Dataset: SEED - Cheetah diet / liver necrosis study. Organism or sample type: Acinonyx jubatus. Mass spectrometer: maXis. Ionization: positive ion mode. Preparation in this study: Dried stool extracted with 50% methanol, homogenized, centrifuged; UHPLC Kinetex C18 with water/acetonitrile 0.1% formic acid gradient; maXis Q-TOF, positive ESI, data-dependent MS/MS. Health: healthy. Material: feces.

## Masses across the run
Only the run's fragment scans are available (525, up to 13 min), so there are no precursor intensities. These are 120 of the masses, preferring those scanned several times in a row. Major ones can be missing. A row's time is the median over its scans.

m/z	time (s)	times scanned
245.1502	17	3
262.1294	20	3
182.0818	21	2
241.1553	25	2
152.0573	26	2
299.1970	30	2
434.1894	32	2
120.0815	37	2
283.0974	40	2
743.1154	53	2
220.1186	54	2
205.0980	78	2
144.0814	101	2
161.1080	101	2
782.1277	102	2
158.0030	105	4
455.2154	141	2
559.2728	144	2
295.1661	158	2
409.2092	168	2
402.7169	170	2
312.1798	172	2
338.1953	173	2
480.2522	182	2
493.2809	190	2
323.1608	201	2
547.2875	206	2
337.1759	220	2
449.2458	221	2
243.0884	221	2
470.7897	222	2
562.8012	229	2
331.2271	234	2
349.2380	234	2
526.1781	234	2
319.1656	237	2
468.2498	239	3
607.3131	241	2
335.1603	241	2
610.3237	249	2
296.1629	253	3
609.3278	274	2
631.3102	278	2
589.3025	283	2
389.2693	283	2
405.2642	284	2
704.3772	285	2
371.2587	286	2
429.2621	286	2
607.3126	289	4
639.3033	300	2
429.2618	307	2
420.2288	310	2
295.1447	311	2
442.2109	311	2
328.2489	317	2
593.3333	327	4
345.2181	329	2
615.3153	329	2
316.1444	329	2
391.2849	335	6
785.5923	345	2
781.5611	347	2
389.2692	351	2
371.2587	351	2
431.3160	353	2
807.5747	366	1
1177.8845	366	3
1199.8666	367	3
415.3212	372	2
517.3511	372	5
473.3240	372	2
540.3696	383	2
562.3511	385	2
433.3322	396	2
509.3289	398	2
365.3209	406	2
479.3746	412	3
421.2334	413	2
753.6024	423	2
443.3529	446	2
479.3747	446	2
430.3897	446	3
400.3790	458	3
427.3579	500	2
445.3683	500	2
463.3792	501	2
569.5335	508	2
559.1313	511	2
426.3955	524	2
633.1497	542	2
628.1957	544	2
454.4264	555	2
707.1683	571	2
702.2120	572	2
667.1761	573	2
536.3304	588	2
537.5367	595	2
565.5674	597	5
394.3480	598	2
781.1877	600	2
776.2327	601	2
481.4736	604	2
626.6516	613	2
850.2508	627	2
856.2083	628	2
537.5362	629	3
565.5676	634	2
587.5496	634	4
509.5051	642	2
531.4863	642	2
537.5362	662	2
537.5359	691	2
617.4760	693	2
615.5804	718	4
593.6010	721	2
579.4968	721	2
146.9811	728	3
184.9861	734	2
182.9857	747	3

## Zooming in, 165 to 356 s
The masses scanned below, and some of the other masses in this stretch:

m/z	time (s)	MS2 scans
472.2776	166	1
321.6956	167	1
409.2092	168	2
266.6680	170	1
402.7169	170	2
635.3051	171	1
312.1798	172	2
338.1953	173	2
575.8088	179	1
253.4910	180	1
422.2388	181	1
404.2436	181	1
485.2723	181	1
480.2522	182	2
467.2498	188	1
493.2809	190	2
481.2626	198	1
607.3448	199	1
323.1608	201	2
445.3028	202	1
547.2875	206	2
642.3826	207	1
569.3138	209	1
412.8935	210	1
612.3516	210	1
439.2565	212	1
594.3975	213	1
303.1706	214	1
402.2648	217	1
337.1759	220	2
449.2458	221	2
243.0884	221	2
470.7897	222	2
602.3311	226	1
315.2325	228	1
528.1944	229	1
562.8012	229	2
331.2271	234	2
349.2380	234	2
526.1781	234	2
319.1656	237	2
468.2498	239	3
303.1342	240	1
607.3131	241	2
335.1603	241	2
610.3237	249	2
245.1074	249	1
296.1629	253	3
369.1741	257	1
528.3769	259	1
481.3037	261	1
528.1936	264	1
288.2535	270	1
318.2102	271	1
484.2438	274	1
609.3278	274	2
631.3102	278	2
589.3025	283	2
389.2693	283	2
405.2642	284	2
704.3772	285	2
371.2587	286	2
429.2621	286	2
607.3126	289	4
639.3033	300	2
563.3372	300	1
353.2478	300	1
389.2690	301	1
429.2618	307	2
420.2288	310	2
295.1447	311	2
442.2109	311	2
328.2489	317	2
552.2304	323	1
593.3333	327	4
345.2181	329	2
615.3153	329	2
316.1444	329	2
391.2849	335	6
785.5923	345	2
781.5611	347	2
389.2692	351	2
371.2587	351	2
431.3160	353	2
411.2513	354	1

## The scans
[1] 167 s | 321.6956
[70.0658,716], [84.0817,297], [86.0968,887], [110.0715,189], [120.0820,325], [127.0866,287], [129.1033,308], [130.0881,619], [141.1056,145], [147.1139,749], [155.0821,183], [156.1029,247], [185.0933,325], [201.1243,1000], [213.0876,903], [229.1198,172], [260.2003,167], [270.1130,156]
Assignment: Fragments with one fitting formula: 120.0820 C8H10N+, 110.0715 C5H8N3+, 86.0968 C5H12N+, 84.0817 C5H10N+, 70.0658 C4H8N+. Formula: undetermined. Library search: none.

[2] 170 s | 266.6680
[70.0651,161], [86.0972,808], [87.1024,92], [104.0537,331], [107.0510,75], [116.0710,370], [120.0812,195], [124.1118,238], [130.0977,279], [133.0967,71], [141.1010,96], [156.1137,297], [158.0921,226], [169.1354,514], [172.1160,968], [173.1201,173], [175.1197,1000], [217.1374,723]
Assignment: Formula: undetermined. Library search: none.

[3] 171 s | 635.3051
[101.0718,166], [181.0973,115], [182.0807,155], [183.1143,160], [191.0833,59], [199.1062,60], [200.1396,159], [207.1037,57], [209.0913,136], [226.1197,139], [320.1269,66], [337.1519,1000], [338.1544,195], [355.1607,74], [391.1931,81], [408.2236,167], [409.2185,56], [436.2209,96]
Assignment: [M+H]+ of C29H42N6O10; a weak lead is CC(C)C(NC(=O)C(CCC(N)=O)NC(=O)C1CCCN1C(=O)C(N)CCC(=O)O)C(=O)NC(Cc1ccc(O)cc1)C(=O)O or something close to it. Likely class: Carboxylic acids and derivatives.
Assigned peaks:
101.0718: C4H9N2O+
181.0973: C9H13N2O2+
182.0807: C7H10N4O2+•
183.1143: C9H15N2O2+
191.0833: C10H11N2O2+
200.1396: C9H18N3O2+
226.1197: C10H16N3O3+
355.1607: C14H27O10+
391.1931: C25H27O4+
408.2236: C18H34NO9+

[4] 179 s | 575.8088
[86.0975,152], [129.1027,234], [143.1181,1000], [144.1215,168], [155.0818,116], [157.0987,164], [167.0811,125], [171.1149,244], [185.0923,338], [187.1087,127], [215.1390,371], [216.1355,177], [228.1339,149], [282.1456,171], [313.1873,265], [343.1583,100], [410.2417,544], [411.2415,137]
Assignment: Fragments with one fitting formula: 129.1027 C6H13N2O+, 86.0975 C5H12N+. Formula: undetermined. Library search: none.

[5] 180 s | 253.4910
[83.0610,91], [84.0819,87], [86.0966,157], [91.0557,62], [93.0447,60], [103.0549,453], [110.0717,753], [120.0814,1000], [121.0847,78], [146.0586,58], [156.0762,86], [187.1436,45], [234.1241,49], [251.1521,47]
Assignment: Formula: undetermined. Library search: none.

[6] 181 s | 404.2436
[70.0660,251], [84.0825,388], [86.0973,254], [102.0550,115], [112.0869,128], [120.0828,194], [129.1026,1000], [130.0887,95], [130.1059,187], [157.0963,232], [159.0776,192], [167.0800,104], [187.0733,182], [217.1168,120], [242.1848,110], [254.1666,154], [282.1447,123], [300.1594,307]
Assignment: Fragments with one fitting formula: 112.0869 C5H10N3+, 102.0550 C4H8NO2+, 86.0973 C5H12N+, 70.0660 C4H8N+. Formula: undetermined. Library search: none.

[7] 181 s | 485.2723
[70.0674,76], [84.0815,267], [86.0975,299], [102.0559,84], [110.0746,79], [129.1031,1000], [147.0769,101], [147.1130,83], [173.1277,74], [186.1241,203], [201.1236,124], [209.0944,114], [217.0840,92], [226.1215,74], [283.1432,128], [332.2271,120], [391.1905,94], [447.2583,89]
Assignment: Tentative composition C21H37N6O7+. This scan alone may not settle the call.
Assigned peaks:
84.0815: C5H10N+
86.0975: C5H12N+
102.0559: C4H8NO2+
129.1031: C6H13N2O+
147.0769: C5H11N2O3+
147.1130: C6H15N2O2+
186.1241: C8H16N3O2+
201.1236: C9H17N2O3+
217.0840: C9H9N6O+
283.1432: C14H21NO5+•
447.2583: C18H35N6O7+

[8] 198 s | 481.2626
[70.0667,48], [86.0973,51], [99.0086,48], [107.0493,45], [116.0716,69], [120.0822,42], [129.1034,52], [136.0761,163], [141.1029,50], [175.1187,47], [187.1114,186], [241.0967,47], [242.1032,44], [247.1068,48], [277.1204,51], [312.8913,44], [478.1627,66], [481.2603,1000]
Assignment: Fragments with one fitting formula: 141.1029 C7H13N2O+, 129.1034 C6H13N2O+, 116.0716 C5H10NO2+, 99.0086 C4H3O3+, 86.0973 C5H12N+. Formula: undetermined. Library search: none.

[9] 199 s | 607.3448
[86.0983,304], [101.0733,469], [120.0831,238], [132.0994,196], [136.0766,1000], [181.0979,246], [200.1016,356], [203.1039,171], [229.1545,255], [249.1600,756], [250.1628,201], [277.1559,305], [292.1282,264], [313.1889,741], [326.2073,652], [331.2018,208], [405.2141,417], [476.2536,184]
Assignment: Fragments with one fitting formula: 136.0766 C8H10NO+. Formula: undetermined. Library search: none.

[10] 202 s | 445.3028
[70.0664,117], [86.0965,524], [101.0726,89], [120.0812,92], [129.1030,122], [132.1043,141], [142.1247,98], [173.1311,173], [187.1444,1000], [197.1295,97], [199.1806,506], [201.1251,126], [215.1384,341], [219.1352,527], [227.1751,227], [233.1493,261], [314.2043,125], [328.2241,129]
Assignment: C21H41N4O6+; most likely C21H40N4O6 as [M+H]+. No structure assigned.
Assigned peaks:
70.0664: C4H8N+
86.0965: C5H12N+
120.0812: C8H10N+
129.1030: C6H13N2O+
187.1444: C9H19N2O2+
197.1295: C10H17N2O2+
199.1806: C11H23N2O+
201.1251: C9H17N2O3+
219.1352: C9H19N2O4+
328.2241: C16H30N3O4+

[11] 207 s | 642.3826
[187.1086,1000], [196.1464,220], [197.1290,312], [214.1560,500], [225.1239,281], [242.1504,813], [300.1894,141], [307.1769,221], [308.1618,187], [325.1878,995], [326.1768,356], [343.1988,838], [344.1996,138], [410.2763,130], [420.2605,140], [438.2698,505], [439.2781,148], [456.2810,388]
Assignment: C29H52N7O9+; most likely C29H51N7O9 as [M+H]+. No structure assigned.
Assigned peaks:
187.1086: C8H15N2O3+
197.1290: C10H17N2O2+
214.1560: C10H20N3O2+
225.1239: C11H17N2O3+
242.1504: C11H20N3O3+
300.1894: C9H26N5O6+
326.1768: C20H24NO3+
439.2781: C18H39N4O8+

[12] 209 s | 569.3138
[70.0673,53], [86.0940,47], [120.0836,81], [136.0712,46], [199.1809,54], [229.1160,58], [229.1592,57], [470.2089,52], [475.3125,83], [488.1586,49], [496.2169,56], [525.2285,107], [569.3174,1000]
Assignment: Tentative composition C24H50NaO13+. Another ion of the same compound would help confirm this.

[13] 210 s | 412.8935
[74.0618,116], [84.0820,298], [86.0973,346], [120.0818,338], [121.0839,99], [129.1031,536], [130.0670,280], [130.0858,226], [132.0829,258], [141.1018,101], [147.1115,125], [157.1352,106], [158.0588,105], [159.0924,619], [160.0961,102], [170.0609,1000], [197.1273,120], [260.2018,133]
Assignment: Fragments with one fitting formula: 159.0924 C10H11N2+, 129.1031 C6H13N2O+, 120.0818 C8H10N+, 86.0973 C5H12N+. Formula: undetermined. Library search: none.

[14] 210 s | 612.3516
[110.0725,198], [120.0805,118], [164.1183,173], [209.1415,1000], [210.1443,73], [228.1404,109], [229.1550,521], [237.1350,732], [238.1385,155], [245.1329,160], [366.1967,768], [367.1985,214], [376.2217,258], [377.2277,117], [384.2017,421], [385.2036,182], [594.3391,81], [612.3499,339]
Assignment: C31H46N7O6+; most likely C31H45N7O6 as [M+H]+. No structure assigned. Likely class: Polypeptides.
Assigned peaks:
110.0725: C5H8N3+
120.0805: C8H10N+
164.1183: C9H14N3+
209.1415: C10H17N4O+
228.1404: C15H18NO+
229.1550: C11H21N2O3+
245.1329: C19H17+
366.1967: C22H26N2O3+•
376.2217: C15H30N5O6+
384.2017: C15H26N7O5+
612.3499: C31H46N7O6+ precursor

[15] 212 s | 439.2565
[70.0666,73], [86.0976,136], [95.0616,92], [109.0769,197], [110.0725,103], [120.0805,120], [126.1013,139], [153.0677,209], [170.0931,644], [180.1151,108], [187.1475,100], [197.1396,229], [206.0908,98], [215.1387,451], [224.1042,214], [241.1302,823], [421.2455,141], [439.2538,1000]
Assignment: Fragments with one fitting formula: 170.0931 C7H12N3O2+, 109.0769 C6H9N2+, 95.0616 C5H7N2+. Formula: undetermined. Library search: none.

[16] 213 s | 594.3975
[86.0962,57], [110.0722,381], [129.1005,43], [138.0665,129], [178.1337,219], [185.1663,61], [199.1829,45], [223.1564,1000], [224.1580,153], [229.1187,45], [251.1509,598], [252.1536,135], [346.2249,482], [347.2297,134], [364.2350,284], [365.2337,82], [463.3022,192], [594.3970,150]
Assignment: C29H52N7O6+; most likely C29H51N7O6 as [M+H]+. No structure assigned.
Assigned peaks:
86.0962: C5H12N+
110.0722: C5H8N3+
138.0665: C6H8N3O+
178.1337: C10H16N3+
185.1663: C10H21N2O+
223.1564: C11H19N4O+
229.1187: C10H17N2O4+
364.2350: C18H30N5O3+
365.2337: C21H33O5+
594.3970: C29H52N7O6+ precursor

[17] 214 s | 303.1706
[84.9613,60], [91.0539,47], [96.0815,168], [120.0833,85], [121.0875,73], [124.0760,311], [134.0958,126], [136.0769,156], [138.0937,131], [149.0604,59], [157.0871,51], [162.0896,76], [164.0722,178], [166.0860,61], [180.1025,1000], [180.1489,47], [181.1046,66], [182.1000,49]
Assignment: Tentative composition C17H23N2O3+. May be an in-source fragment.
Assigned peaks:
91.0539: C7H7+
96.0815: C6H10N+
124.0760: C7H10NO+
136.0769: C8H10NO+
149.0604: C9H9O2+
157.0871: C8H13O3+
164.0722: C9H10NO2+
166.0860: C9H12NO2+
180.1025: C10H14NO2+

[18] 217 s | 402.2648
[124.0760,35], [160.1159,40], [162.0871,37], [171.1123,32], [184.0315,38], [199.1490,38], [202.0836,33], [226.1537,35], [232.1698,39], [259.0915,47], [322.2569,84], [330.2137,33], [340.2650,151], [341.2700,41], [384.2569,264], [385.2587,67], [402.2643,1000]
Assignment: Tentative composition C24H36NO4+. This scan alone may not settle the call.
Ranked candidates for C24H35NO4 [M+H]+:
Aspochalasin M, CC1=CC2C=C(C)C(C)C3C(CC(C)C)NC(=O)C23C(=O)CCC(O)C(=O)CC1: 0.09
Aspergillin PZ, CC1=CC2C3C(CC(=O)C24C(=O)NC(CC(C)C)C4C1C)C1OC3(C)CCC1O: 0.06
Aspochalasin D, CC1=CC2C=C(C)C(C)C3C(CC(C)C)N=C(O)C23C(=O)C=CC(O)C(O)CC1: 0.04
not listed: 0.81
Assigned peaks:
124.0760: C7H10NO+
199.1490: C15H19+
232.1698: C15H22NO+
340.2650: C23H34NO+
384.2569: C24H34NO3+
402.2643: C24H36NO4+ precursor

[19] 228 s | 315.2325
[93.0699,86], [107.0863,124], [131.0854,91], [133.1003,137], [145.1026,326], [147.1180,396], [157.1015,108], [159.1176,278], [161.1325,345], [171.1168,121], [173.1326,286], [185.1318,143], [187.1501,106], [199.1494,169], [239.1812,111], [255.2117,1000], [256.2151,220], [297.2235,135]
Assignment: Ion formula C21H31O2+; adduct and structure open. Likely class: Steroids and steroid derivatives.
Assigned peaks:
93.0699: C7H9+
107.0863: C8H11+
131.0854: C10H11+
145.1026: C11H13+
147.1180: C11H15+
157.1015: C12H13+
159.1176: C12H15+
161.1325: C12H17+
171.1168: C13H15+
173.1326: C13H17+
199.1494: C15H19+
239.1812: C18H23+
255.2117: C19H27+
297.2235: C21H29O+

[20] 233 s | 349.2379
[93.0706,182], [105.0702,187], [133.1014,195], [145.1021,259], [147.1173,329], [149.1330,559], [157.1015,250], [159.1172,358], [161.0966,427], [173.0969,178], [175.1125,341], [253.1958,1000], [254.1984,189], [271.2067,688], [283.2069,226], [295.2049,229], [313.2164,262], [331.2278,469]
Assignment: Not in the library, but it fragments like ALFADOLONE (aDOLONE) ACETATE, BP STANDARD (CC(=O)OCC(=O)C1CCC2C3CCC4CC(O)CCC4(C)C3C(=O)CC12C) offset by -42.0106 = -C2H2O. Ion C21H33O4+, neutral C21H32O4. The formula is firmer than the structure.
Assigned peaks:
93.0706: C7H9+
105.0702: C8H9+
133.1014: C10H13+
145.1021: C11H13+
147.1173: C11H15+
149.1330: C11H17+
157.1015: C12H13+
159.1172: C12H15+
161.0966: C11H13O+
173.0969: C12H13O+
175.1125: C12H15O+
253.1958: C19H25+
271.2067: C19H27O+
313.2164: C21H29O2+
331.2278: C21H31O3+

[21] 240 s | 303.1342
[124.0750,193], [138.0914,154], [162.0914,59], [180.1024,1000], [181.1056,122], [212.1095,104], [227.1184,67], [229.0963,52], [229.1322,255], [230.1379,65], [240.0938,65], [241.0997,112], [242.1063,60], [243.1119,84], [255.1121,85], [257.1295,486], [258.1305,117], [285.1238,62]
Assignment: C16H19N2O4+; most likely C16H18N2O4 as [M+H]+. No structure assigned.
Assigned peaks:
138.0914: C8H12NO+
162.0914: C10H12NO+
180.1024: C10H14NO2+
227.1184: C14H15N2O+
257.1295: C15H17N2O2+
285.1238: C16H17N2O3+

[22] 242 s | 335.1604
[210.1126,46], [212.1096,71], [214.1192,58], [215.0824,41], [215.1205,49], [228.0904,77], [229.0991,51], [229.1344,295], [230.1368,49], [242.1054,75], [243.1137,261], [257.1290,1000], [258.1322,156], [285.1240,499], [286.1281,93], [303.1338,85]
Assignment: C17H23N2O5+; most likely C17H22N2O5 as [M+H]+. No structure assigned.
Assigned peaks:
210.1126: C11H16NO3+
215.0824: C12H11N2O2+
229.0991: C13H13N2O2+
229.1344: C14H17N2O+
243.1137: C14H15N2O2+
257.1290: C15H17N2O2+
285.1240: C16H17N2O3+
303.1338: C16H19N2O4+

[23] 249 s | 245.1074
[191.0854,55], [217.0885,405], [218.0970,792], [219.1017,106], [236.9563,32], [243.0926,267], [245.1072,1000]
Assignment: C17H13N2+; most likely C17H12N2 as [M+H]+. No structure assigned.
Assigned peaks:
191.0854: C15H11+
218.0970: C16H12N+
245.1072: C17H13N2+ precursor

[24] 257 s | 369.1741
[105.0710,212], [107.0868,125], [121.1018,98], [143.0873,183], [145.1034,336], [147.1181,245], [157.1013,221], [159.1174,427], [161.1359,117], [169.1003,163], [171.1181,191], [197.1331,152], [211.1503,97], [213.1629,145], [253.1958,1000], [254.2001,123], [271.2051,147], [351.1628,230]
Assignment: Fragments with one fitting formula: 171.1181 C13H15+, 159.1174 C12H15+, 157.1013 C12H13+, 147.1181 C11H15+, 121.1018 C9H13+, 105.0710 C8H9+. Formula: undetermined. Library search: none.

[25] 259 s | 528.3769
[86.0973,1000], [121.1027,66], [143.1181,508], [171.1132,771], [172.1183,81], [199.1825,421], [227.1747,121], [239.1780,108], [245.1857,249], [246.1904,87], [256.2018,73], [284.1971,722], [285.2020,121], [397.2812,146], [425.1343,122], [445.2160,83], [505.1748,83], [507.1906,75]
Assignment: C26H50N5O6+; most likely C26H49N5O6 as [M+H]+. No structure assigned.
Assigned peaks:
86.0973: C5H12N+
121.1027: C9H13+
143.1181: C7H15N2O+
171.1132: C8H15N2O2+
284.1971: C14H26N3O3+
397.2812: C20H37N4O4+

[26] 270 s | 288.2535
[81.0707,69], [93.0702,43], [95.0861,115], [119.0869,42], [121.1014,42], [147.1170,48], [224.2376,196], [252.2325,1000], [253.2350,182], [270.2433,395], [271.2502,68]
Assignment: C16H34NO3+; most likely C16H33NO3 as [M+H]+. No structure assigned.
Assigned peaks:
81.0707: C6H9+
93.0702: C7H9+
95.0861: C7H11+
119.0869: C9H11+
121.1014: C9H13+
147.1170: C11H15+
224.2376: C15H30N+
252.2325: C16H30NO+
270.2433: C16H32NO2+

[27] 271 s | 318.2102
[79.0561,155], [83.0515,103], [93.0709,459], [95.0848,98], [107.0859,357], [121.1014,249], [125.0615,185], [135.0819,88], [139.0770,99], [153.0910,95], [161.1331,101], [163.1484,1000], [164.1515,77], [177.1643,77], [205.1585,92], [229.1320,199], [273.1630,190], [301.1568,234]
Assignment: Fragments with one fitting formula: 107.0859 C8H11+, 93.0709 C7H9+. Formula candidates: C16H32NO3S+, score 0.46. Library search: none.

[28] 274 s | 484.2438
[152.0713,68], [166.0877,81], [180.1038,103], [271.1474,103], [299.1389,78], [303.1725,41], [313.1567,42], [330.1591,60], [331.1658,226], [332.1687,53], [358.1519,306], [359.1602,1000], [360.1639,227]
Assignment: Ion formula C26H34N3O6+; adduct and structure open. Likely class: Tetrapyrroles and derivatives.
Assigned peaks:
152.0713: C8H10NO2+
166.0877: C9H12NO2+
299.1389: C17H19N2O3+
303.1725: C17H23N2O3+
313.1567: C18H21N2O3+
331.1658: C18H23N2O4+
359.1602: C19H23N2O5+

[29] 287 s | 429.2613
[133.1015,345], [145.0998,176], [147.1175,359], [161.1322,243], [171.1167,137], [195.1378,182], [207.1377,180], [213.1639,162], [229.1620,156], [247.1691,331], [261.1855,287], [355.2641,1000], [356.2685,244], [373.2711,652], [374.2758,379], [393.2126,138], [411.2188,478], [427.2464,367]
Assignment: Ion formula C24H38NaO5+; adduct and structure open.
Assigned peaks:
133.1015: C10H13+
147.1175: C11H15+
161.1322: C12H17+
171.1167: C13H15+
195.1378: C12H19O2+
213.1639: C16H21+
247.1691: C14H24NaO2+
261.1855: C17H25O2+

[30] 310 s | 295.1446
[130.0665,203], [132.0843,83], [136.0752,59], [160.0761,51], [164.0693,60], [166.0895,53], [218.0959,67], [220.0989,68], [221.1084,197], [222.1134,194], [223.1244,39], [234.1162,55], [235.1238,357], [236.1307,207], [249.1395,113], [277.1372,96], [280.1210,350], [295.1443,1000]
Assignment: Ion formula C18H19N2O2+; adduct and structure open. Likely class: Indoles and derivatives.
Assigned peaks:
130.0665: C9H8N+
160.0761: C10H10NO+
221.1084: C15H13N2+
223.1244: C15H15N2+
234.1162: C16H14N2+•
235.1238: C16H15N2+
249.1395: C17H17N2+
280.1210: C17H16N2O2+•
295.1443: C18H19N2O2+ precursor

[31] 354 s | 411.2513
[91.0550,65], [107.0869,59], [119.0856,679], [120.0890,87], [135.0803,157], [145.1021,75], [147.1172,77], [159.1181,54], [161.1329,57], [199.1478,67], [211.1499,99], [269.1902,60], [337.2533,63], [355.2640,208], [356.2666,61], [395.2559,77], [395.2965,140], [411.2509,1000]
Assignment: C24H36NaO4+; most likely C24H36O4 as [M+Na]+. No structure assigned. Likely class: Steroids and steroid derivatives.
Ranked candidates for C24H36O4 [M+Na]+:
3,12-Diketocholanic acid, CC(CCC(=O)O)C1CCC2C3CCC4CC(=O)CCC4(C)C3CC(=O)C12C: 0.45
7alpha-hydroxy-3-oxochol-4-en-24-oate, CC(CCC(=O)O)C1CCC2C3C(O)CC4=CC(=O)CCC4(C)C3CCC12C: 0.23
3,6-Diketocholanic acid, CC(CCC(=O)O)C1CCC2C3CC(=O)C4CC(=O)CCC4(C)C3CCC12C: 0.08
not listed: 0.24
Assigned peaks:
91.0550: C7H7+
107.0869: C8H11+
119.0856: C9H11+
135.0803: C9H11O+
145.1021: C11H13+
147.1172: C11H15+
159.1181: C12H15+
161.1329: C12H17+
211.1499: C16H19+
269.1902: C19H25O+
411.2509: C24H36NaO4+ precursor

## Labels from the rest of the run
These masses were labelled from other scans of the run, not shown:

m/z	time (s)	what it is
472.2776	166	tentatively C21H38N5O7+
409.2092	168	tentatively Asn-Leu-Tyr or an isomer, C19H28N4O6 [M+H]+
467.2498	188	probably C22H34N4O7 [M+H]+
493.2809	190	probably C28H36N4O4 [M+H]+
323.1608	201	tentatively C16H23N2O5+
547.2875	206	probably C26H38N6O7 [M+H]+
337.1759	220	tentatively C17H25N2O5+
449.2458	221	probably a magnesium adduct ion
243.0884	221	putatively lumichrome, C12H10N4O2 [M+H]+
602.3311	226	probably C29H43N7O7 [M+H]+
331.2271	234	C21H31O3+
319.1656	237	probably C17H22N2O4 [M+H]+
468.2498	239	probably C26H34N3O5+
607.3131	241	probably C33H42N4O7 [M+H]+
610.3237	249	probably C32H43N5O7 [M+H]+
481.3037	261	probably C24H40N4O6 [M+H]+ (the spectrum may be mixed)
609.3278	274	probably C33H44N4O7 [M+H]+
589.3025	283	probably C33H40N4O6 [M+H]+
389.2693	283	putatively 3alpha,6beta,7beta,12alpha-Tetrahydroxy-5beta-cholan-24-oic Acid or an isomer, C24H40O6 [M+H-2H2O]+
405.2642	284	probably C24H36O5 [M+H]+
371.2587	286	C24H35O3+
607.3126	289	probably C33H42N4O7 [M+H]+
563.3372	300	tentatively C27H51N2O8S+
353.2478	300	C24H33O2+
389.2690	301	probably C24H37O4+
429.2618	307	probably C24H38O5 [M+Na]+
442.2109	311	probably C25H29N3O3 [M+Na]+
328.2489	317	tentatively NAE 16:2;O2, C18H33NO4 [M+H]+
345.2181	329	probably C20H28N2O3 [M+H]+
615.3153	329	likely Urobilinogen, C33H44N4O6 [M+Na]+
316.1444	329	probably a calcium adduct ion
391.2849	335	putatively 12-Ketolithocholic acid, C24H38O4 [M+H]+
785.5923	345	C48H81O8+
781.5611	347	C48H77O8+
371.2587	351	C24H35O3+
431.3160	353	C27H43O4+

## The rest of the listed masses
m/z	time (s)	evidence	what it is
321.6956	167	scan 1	unlabelled
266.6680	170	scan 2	unlabelled
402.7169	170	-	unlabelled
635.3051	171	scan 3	tentatively CC(C)C(NC(=O)C(CCC(N)=O)NC(=O)C1CCCN1C(=O)C(N)CCC(=O)O)C(=O)NC(Cc1ccc(O)cc1)C(=O)O or an isomer, C29H42N6O10 [M+H]+
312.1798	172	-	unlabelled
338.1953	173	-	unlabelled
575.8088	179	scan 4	unlabelled
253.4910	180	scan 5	unlabelled
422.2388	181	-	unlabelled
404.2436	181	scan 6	unlabelled
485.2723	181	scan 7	tentatively C21H37N6O7+
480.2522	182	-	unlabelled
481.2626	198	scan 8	unlabelled
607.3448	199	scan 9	unlabelled
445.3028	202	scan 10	probably C21H40N4O6 [M+H]+
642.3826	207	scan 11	probably C29H51N7O9 [M+H]+
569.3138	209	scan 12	tentatively C24H50NaO13+
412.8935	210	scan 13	unlabelled
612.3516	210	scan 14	probably C31H45N7O6 [M+H]+
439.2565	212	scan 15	unlabelled
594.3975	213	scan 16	probably C29H51N7O6 [M+H]+
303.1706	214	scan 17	tentatively C17H23N2O3+
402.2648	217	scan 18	tentatively C24H36NO4+
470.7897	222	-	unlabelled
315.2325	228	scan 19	C21H31O2+
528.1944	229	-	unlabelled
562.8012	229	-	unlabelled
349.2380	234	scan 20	C21H33O4+
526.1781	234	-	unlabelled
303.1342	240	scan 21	probably C16H18N2O4 [M+H]+
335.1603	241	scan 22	probably C17H22N2O5 [M+H]+
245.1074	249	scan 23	probably C17H12N2 [M+H]+
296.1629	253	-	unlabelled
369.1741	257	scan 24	unlabelled
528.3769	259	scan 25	probably C26H49N5O6 [M+H]+
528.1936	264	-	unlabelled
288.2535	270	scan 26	probably C16H33NO3 [M+H]+
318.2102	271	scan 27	unlabelled
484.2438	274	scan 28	C26H34N3O6+
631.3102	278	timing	probably [M+Na]+ of the molecule that gives 609.3278 (C33H44N4O7)
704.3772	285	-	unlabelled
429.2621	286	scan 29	C24H38NaO5+
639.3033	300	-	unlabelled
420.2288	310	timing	probably [M+H]+ of the molecule that gives 442.2109 (C25H29N3O3)
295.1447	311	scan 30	C18H19N2O2+
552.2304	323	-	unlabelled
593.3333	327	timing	probably [M+H]+ of the molecule that gives 615.3153 (likely Urobilinogen)
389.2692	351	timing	probably [M+H]+ of the molecule that gives 411.2513 (C24H36O4)
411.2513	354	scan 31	probably C24H36O4 [M+Na]+

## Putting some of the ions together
- At 274 s, 2 masses probably come from one molecule, C33H44N4O7: 609.3278 [M+H]+ and 631.3102 [M+Na]+.
- At 311 s, 2 masses probably come from one molecule, C25H29N3O3: 442.2109 [M+Na]+ and 420.2288 [M+H]+.
- At 329 s, 2 masses probably come from one molecule, likely Urobilinogen (C33H44N4O6): 615.3153 [M+Na]+ and 593.3333 [M+H]+.
- At 354 s, 2 masses probably come from one molecule, C24H36O4: 411.2513 [M+Na]+ and 389.2692 [M+H]+.